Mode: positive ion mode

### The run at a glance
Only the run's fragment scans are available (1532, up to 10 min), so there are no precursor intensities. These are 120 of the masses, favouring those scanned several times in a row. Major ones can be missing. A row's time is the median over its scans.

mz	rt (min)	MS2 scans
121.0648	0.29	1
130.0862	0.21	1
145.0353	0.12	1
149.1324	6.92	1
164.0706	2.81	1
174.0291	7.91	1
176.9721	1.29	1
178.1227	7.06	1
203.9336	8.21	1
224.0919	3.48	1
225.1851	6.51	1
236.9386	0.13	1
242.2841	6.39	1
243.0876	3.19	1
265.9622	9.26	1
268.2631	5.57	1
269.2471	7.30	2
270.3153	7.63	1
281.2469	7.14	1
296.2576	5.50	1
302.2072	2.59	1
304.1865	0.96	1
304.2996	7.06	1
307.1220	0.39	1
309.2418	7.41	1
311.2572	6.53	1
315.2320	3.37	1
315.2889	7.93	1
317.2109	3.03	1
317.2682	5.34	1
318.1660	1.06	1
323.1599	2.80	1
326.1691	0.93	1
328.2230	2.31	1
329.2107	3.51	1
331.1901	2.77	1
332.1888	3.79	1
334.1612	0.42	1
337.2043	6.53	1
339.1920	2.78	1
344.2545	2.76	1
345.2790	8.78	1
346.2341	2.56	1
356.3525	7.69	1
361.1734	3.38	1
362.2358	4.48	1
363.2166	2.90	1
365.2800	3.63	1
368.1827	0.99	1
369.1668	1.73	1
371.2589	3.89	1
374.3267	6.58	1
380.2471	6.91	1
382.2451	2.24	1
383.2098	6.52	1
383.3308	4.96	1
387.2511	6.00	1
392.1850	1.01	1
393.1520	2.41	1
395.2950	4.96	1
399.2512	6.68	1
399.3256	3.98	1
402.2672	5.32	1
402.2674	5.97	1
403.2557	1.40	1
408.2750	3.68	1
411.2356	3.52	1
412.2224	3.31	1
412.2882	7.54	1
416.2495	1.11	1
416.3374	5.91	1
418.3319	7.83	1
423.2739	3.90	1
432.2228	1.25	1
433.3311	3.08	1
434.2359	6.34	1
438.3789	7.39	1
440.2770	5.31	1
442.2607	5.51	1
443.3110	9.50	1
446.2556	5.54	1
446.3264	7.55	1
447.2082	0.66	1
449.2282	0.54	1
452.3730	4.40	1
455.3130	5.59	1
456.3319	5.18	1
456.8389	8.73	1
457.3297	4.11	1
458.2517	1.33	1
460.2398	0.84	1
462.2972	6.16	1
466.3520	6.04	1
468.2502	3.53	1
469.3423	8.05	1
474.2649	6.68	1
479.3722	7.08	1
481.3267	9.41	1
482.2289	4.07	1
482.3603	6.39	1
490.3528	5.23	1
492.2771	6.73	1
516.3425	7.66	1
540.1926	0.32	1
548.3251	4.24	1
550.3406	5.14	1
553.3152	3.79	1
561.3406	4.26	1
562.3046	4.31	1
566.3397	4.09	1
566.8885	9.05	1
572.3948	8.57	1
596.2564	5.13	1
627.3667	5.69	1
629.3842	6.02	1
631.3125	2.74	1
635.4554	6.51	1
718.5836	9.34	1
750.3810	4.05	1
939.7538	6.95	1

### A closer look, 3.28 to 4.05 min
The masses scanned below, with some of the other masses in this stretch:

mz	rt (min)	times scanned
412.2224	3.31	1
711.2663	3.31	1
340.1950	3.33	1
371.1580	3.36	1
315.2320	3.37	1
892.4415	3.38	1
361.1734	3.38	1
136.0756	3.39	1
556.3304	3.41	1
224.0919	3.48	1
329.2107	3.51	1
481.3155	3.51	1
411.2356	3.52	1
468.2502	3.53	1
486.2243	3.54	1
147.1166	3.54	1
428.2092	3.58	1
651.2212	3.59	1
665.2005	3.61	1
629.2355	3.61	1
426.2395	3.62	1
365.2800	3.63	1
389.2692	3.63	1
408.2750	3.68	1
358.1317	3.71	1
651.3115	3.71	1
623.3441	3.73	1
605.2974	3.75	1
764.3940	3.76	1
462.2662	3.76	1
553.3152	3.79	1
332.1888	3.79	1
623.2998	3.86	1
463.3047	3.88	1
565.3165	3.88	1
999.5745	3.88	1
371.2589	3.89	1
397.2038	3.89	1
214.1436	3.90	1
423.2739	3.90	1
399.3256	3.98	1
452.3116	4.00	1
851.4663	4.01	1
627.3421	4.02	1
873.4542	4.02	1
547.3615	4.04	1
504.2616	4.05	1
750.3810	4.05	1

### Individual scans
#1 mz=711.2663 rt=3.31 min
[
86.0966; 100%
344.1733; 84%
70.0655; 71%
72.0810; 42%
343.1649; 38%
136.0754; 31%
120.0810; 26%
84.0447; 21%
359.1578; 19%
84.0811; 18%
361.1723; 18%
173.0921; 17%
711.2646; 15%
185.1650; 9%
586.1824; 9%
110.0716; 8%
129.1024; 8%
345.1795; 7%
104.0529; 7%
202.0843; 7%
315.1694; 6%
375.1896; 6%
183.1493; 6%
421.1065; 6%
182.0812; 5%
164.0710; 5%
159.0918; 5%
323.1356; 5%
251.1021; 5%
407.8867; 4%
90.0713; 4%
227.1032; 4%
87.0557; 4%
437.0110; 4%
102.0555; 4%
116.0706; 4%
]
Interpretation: Small ions: 173.0921 C7H13N2O3+, 159.0918 C10H11N2+, 129.1024 C6H13N2O+, 120.0810 C8H10N+, 86.0966 C5H12N+, 84.0811 C5H10N+, 84.0447 C4H6NO+, 72.0810 C4H10N+, 70.0655 C4H8N+. Candidate ion formulas, none certain: C25H47N2O21+, score 0.30.

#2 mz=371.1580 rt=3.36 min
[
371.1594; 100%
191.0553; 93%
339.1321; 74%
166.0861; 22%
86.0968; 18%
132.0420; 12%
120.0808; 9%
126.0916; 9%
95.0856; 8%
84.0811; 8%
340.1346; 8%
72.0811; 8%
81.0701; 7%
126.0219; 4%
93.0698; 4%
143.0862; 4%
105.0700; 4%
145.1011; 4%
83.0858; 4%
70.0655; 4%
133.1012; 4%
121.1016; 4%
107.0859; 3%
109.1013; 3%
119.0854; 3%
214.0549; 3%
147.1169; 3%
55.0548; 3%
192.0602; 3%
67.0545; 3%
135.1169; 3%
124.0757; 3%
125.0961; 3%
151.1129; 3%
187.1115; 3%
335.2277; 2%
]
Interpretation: Neutral losses: CH4O to 339.1321. Small ions: 126.0916 C7H12NO+, 120.0808 C8H10N+, 95.0856 C7H11+, 86.0968 C5H12N+, 84.0811 C5H10N+, 81.0701 C6H9+, 72.0811 C4H10N+.

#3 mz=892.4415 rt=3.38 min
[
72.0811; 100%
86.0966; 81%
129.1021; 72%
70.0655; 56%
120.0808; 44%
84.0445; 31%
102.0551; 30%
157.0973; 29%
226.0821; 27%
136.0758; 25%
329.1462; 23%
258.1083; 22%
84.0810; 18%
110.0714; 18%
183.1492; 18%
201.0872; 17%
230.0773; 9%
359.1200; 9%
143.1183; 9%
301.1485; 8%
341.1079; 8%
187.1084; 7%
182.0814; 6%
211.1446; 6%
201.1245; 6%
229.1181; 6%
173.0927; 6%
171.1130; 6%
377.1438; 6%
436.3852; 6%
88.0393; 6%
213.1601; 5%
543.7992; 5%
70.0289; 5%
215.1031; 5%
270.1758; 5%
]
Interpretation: Small ions: 143.1183 C7H15N2O+, 120.0808 C8H10N+, 102.0551 C4H8NO2+, 88.0393 C3H6NO2+, 86.0966 C5H12N+, 84.0810 C5H10N+, 84.0445 C4H6NO+, 72.0811 C4H10N+, 70.0655 C4H8N+.

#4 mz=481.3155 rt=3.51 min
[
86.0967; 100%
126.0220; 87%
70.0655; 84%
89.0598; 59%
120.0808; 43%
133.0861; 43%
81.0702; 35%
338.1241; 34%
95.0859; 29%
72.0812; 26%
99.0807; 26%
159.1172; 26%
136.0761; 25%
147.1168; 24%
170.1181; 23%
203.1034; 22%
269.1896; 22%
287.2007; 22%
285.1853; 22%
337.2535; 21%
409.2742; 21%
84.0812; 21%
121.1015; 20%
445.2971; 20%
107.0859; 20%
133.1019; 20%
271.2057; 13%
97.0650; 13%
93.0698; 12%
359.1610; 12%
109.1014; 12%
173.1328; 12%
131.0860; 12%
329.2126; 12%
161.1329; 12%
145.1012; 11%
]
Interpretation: Small ions: 173.1328 C13H17+, 170.1181 C9H16NO2+, 161.1329 C12H17+, 159.1172 C12H15+, 147.1168 C11H15+, 145.1012 C11H13+, 136.0761 C8H10NO+, 133.1019 C10H13+, 133.0861 C6H13O3+, 131.0860 C10H11+, 121.1015 C9H13+, 120.0808 C8H10N+, 109.1014 C8H13+, 107.0859 C8H11+, 99.0807 C6H11O+, 97.0650 C6H9O+, 95.0859 C7H11+, 93.0698 C7H9+, 89.0598 C4H9O2+, 86.0967 C5H12N+, 84.0812 C5H10N+, 81.0702 C6H9+, 72.0812 C4H10N+, 70.0655 C4H8N+.

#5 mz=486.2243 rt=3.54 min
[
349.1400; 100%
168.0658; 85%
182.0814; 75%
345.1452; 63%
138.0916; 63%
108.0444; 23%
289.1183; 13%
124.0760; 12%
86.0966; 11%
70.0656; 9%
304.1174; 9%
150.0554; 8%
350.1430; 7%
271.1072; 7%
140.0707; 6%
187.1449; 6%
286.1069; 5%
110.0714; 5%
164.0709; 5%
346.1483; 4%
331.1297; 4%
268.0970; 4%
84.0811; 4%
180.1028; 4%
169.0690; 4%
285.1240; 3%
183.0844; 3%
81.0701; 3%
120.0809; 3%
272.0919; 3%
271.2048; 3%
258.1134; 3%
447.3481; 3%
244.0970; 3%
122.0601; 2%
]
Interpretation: Small ions: 168.0658 C8H10NO3+, 138.0916 C8H12NO+, 124.0760 C7H10NO+, 86.0966 C5H12N+, 70.0656 C4H8N+. Candidate ion formulas, none certain: C25H32N3O7+, score 0.09.

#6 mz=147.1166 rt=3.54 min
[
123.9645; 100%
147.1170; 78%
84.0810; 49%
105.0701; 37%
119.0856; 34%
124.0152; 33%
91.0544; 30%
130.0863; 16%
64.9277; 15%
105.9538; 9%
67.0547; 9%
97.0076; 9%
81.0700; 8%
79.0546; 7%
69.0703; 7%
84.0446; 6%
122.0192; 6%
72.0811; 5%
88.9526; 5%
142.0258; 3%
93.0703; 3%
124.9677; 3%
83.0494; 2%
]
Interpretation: Neutral losses: C2H4 to 119.0856, C3H6 to 105.0701, C4H8 to 91.0544. Small ions: 119.0856 C9H11+, 105.0701 C8H9+, 91.0544 C7H7+, 81.0700 C6H9+, 79.0546 C6H7+, 69.0703 C5H9+, 67.0547 C5H7+.

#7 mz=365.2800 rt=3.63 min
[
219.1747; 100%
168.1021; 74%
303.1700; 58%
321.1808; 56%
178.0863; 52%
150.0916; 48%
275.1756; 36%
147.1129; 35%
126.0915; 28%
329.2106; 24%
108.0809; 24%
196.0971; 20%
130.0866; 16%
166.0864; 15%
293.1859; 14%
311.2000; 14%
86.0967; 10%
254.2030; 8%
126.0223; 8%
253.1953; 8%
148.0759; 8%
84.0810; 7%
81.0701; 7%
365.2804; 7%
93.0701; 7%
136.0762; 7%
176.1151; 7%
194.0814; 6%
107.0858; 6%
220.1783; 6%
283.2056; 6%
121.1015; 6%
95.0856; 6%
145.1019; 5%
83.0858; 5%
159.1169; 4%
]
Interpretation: Likely formula C21H36N2O3 ([M+H]+, ion C21H37N2O3+). A better scan would help confirm this. (p = 0.90).
Fragment ions:
- 81.0701 C6H9+
- 83.0858 C6H11+
- 84.0810 C5H10N+
- 86.0967 C5H12N+
- 93.0701 C7H9+
- 95.0856 C7H11+
- 107.0858 C8H11+
- 108.0809 C7H10N+
- 121.1015 C9H13+
- 126.0915 C7H12NO+
- 130.0866 C6H12NO2+
- 136.0762 C8H10NO+
- 145.1019 C11H13+
- 147.1129 C6H15N2O2+
- 148.0759 C9H10NO+
- 150.0916 C9H12NO+
- 166.0864 C9H12NO2+
- 168.1021 C9H14NO2+
- 178.0863 C10H12NO2+
- 194.0814 C10H12NO3+
- 196.0971 C10H14NO3+
- 219.1747 C15H23O+
- 253.1953 C19H25+
- 283.2056 C20H27O+
- 293.1859 C16H25N2O3+ (loss of C5H12)
- 365.2804 precursor
Ranked candidates for C21H36N2O3 [M+H]+:
- CC(C)(C)c1cc(CNCCCCC(N)C(=O)O)cc(C(C)(C)C)c1O (in silico) 0.16
- something else 0.84

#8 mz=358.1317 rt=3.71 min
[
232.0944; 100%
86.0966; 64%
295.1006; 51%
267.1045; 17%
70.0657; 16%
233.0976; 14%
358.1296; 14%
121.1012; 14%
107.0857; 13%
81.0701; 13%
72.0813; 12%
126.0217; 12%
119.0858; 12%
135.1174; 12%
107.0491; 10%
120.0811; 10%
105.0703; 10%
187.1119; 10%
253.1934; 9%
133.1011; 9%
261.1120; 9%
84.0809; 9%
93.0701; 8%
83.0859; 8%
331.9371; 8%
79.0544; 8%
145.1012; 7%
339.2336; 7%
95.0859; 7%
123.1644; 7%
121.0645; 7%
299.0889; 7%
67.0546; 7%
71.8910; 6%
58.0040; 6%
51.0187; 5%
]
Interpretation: Candidate ion formulas, none certain: C16H24NO6S+, score 0.76. Assuming C16H24NO6S+: assigned ions: 295.1006 C15H19O4S+, 267.1045 C14H19O3S+, 261.1120 C15H17O4+, 187.1119 C13H15O+, 145.1012 C11H13+, 135.1174 C10H15+, 133.1011 C10H13+, 126.0217 C2H8NO3S+, 121.1012 C9H13+, 121.0645 C8H9O+, 120.0811 C8H10N+, 119.0858 C9H11+, 107.0857 C8H11+, 107.0491 C7H7O+, 105.0703 C8H9+, 95.0859 C7H11+, 93.0701 C7H9+, 86.0966 C5H12N+, 84.0809 C5H10N+, 83.0859 C6H11+, 81.0701 C6H9+, 79.0544 C6H7+, 72.0813 C4H10N+, 70.0657 C4H8N+, 67.0546 C5H7+.

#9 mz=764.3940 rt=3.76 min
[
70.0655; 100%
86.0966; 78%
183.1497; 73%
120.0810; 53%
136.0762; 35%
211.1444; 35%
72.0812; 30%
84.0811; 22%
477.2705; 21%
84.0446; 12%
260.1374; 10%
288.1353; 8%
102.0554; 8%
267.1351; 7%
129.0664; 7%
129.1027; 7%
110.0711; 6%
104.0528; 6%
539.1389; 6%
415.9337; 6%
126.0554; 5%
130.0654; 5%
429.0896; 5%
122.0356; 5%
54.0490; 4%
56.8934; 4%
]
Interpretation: Small ions: 136.0762 C8H10NO+, 130.0654 C9H8N+, 129.1027 C6H13N2O+, 126.0554 C6H8NO2+, 120.0810 C8H10N+, 110.0711 C5H8N3+, 102.0554 C4H8NO2+, 86.0966 C5H12N+, 84.0811 C5H10N+, 84.0446 C4H6NO+, 72.0812 C4H10N+, 70.0655 C4H8N+.

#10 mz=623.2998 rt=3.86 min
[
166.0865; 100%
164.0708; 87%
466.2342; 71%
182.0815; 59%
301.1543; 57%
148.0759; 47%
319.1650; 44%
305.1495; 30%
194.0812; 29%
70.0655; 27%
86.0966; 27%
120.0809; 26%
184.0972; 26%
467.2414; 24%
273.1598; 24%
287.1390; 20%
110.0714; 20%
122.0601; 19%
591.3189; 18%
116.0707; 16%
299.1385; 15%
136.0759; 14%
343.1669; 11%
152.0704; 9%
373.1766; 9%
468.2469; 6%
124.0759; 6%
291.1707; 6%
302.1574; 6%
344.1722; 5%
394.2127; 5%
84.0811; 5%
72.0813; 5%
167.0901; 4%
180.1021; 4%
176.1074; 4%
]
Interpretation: Small ions: 136.0759 C8H10NO+, 124.0759 C7H10NO+, 120.0809 C8H10N+, 116.0707 C5H10NO2+, 86.0966 C5H12N+, 70.0655 C4H8N+. Candidate ion formulas, none certain: C31H47N2O9S+, score 0.10.

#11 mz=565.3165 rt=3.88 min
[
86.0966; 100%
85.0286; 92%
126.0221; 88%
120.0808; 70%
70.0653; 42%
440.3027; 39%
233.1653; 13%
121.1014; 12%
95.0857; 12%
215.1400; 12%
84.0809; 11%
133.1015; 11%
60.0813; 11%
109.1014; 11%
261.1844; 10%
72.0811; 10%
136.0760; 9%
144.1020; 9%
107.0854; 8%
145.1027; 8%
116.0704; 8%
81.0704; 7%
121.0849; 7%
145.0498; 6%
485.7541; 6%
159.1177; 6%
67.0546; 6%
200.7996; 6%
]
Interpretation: Small ions: 159.1177 C12H15+, 136.0760 C8H10NO+, 133.1015 C10H13+, 121.1014 C9H13+, 120.0808 C8H10N+, 116.0704 C5H10NO2+, 109.1014 C8H13+, 107.0854 C8H11+, 95.0857 C7H11+, 86.0966 C5H12N+, 85.0286 C4H5O2+, 84.0809 C5H10N+, 81.0704 C6H9+, 72.0811 C4H10N+, 70.0653 C4H8N+, 67.0546 C5H7+, 60.0813 C3H10N+.

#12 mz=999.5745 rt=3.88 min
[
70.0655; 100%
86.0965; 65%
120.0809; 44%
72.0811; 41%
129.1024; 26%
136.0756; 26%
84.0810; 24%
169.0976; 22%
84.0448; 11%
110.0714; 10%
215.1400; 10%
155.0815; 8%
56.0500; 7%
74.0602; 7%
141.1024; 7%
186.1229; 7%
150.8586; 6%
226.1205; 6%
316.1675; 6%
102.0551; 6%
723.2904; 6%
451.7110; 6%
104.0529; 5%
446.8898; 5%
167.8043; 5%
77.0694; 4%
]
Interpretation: Small ions: 141.1024 C7H13N2O+, 120.0809 C8H10N+, 102.0551 C4H8NO2+, 86.0965 C5H12N+, 84.0810 C5H10N+, 84.0448 C4H6NO+, 74.0602 C3H8NO+, 72.0811 C4H10N+, 70.0655 C4H8N+, 56.0500 C3H6N+.

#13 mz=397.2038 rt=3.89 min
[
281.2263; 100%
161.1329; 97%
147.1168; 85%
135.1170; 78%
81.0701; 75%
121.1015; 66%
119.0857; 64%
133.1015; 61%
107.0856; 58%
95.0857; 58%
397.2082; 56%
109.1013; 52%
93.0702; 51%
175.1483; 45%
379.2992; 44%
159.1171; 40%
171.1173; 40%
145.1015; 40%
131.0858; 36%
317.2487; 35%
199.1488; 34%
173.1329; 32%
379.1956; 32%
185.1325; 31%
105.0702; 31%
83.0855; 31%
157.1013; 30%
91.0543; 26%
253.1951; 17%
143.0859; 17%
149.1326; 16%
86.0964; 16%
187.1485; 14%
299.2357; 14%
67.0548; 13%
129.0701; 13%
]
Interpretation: Candidate ion formulas, none certain: C24H30ClN2O+, score 0.62. If right, neutral C24H29ClN2O, [M+H]+. Assuming C24H30ClN2O+: assigned ions: 379.1956 C24H28ClN2+, 281.2263 C21H29+, 253.1951 C19H25+, 199.1488 C15H19+, 187.1485 C14H19+, 185.1325 C14H17+, 175.1483 C13H19+, 173.1329 C13H17+, 171.1173 C13H15+, 161.1329 C12H17+, 159.1171 C12H15+, 157.1013 C12H13+, 149.1326 C11H17+, 147.1168 C11H15+, 145.1015 C11H13+, 143.0859 C11H11+, 135.1170 C10H15+, 133.1015 C10H13+, 131.0858 C10H11+, 129.0701 C10H9+, 121.1015 C9H13+, 119.0857 C9H11+, 109.1013 C8H13+, 107.0856 C8H11+, 105.0702 C8H9+, 95.0857 C7H11+, 93.0702 C7H9+, 91.0543 C7H7+, 86.0964 C5H12N+, 83.0855 C6H11+, 81.0701 C6H9+, 67.0548 C5H7+.

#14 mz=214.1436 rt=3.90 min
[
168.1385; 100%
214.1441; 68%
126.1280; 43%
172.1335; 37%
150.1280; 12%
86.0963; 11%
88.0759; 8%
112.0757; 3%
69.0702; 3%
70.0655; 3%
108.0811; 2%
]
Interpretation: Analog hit: 1-acetamido-4-methylcyclohexane-1-carboxylic acid | CC(=O)NC1(C(=O)O)CCC(C)CC1 | [M+H]+ | delta +14.0157 | +CH2. So [M+H]+ of C11H19NO3. The formula is firmer than the structure.
Fragment ions:
- 69.0702 C5H9+
- 70.0655 C4H8N+
- 126.1280 C8H16N+ (loss of C3H4O3)
- 168.1385 C10H18NO+ (loss of CH2O2)
- 172.1335 C9H18NO2+ (loss of C2H2O)
- 214.1441 precursor

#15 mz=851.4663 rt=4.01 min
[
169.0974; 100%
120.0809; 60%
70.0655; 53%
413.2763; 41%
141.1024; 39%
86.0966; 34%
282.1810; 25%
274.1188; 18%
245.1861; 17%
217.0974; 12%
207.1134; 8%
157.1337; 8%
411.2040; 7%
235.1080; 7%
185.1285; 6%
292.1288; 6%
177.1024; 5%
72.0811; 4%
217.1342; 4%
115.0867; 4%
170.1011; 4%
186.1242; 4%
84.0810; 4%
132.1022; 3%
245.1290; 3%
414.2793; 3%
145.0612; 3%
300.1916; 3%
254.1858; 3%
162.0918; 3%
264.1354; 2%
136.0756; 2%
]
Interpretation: Composition C43H63N8O10+; not identified further. (p = 0.90).
Fragment ions:
- 70.0655 C4H8N+
- 72.0811 C4H10N+
- 86.0966 C5H12N+
- 120.0809 C8H10N+
- 141.1024 C7H13N2O+
- 157.1337 C8H17N2O+
- 169.0974 C8H13N2O2+
- 177.1024 C10H13N2O+
- 185.1285 C9H17N2O2+
- 207.1134 C11H15N2O2+
- 217.0974 C12H13N2O2+
- 217.1342 C13H17N2O+
- 235.1080 C12H15N2O3+
- 245.1861 C12H25N2O3+
- 274.1188 C14H16N3O3+
- 282.1810 C14H24N3O3+
- 292.1288 C14H18N3O4+

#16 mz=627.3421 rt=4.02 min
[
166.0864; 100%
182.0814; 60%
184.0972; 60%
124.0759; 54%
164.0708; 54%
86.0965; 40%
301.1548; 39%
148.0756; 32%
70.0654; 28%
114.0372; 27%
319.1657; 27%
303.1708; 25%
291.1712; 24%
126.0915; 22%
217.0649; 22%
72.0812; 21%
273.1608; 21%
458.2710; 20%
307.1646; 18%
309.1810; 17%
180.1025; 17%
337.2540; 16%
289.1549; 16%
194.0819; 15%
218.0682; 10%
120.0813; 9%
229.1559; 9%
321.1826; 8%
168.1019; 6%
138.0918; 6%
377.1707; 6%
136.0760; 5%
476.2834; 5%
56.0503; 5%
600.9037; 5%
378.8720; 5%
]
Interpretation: Best ion formula, uncertain: C33H47N4O8+. A better scan would help confirm this. (p = 0.54).
Fragment ions:
- 56.0503 C3H6N+
- 70.0654 C4H8N+
- 72.0812 C4H10N+
- 86.0965 C5H12N+
- 120.0813 C8H10N+
- 124.0759 C7H10NO+
- 126.0915 C7H12NO+
- 136.0760 C8H10NO+
- 138.0918 C8H12NO+
- 148.0756 C9H10NO+
- 164.0708 C9H10NO2+
- 166.0864 C9H12NO2+
- 168.1019 C9H14NO2+
- 180.1025 C10H14NO2+
- 182.0814 C9H12NO3+
- 184.0972 C9H14NO3+
- 194.0819 C10H12NO3+
- 217.0649 C16H9O+
- 229.1559 C11H21N2O3+
- 273.1608 C16H21N2O2+
- 289.1549 C16H21N2O3+
- 291.1712 C16H23N2O3+
- 301.1548 C17H21N2O3+
- 303.1708 C17H23N2O3+
- 307.1646 C16H23N2O4+
- 309.1810 C16H25N2O4+
- 319.1657 C17H23N2O4+
- 321.1826 C17H25N2O4+
- 337.2540 C24H33O+
- 377.1707 C19H25N2O6+
- 458.2710 C30H36NO3+

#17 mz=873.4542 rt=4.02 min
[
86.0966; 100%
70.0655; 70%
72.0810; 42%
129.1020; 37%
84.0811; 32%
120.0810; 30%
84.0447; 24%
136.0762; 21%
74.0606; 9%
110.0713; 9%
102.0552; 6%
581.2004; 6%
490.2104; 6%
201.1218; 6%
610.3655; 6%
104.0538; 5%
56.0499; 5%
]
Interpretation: Small ions: 136.0762 C8H10NO+, 120.0810 C8H10N+, 110.0713 C5H8N3+, 102.0552 C4H8NO2+, 86.0966 C5H12N+, 84.0811 C5H10N+, 84.0447 C4H6NO+, 74.0606 C3H8NO+, 72.0810 C4H10N+, 70.0655 C4H8N+.

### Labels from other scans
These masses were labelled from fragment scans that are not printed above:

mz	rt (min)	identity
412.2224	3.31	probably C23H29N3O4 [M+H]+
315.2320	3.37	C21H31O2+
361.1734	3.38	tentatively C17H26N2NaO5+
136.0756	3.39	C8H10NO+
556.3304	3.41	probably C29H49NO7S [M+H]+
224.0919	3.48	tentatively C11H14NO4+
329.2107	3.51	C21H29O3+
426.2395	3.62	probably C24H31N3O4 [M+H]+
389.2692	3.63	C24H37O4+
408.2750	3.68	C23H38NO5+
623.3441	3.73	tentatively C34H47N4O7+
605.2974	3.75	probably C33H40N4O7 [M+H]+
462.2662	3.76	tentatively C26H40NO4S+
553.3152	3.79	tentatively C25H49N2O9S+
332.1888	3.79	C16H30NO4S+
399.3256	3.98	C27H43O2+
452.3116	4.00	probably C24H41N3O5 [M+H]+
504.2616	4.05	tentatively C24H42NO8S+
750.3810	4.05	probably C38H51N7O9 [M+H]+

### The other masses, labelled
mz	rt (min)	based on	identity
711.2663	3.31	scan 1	no label
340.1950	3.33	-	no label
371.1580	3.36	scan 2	no label
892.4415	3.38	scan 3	no label
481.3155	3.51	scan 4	no label
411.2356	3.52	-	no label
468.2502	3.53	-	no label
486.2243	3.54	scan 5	no label
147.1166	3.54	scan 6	no label
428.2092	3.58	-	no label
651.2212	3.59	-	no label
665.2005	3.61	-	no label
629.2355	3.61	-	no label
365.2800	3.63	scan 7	probably C21H36N2O3 [M+H]+
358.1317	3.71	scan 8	no label
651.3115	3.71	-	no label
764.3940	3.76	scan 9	no label
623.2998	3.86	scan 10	no label
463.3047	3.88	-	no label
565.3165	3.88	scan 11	no label
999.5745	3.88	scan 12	no label
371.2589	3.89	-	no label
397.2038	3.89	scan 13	no label
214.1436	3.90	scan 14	probably C11H19NO3 [M+H]+
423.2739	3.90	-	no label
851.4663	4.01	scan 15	C43H63N8O10+
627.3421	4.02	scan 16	tentatively C33H47N4O8+
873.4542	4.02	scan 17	no label
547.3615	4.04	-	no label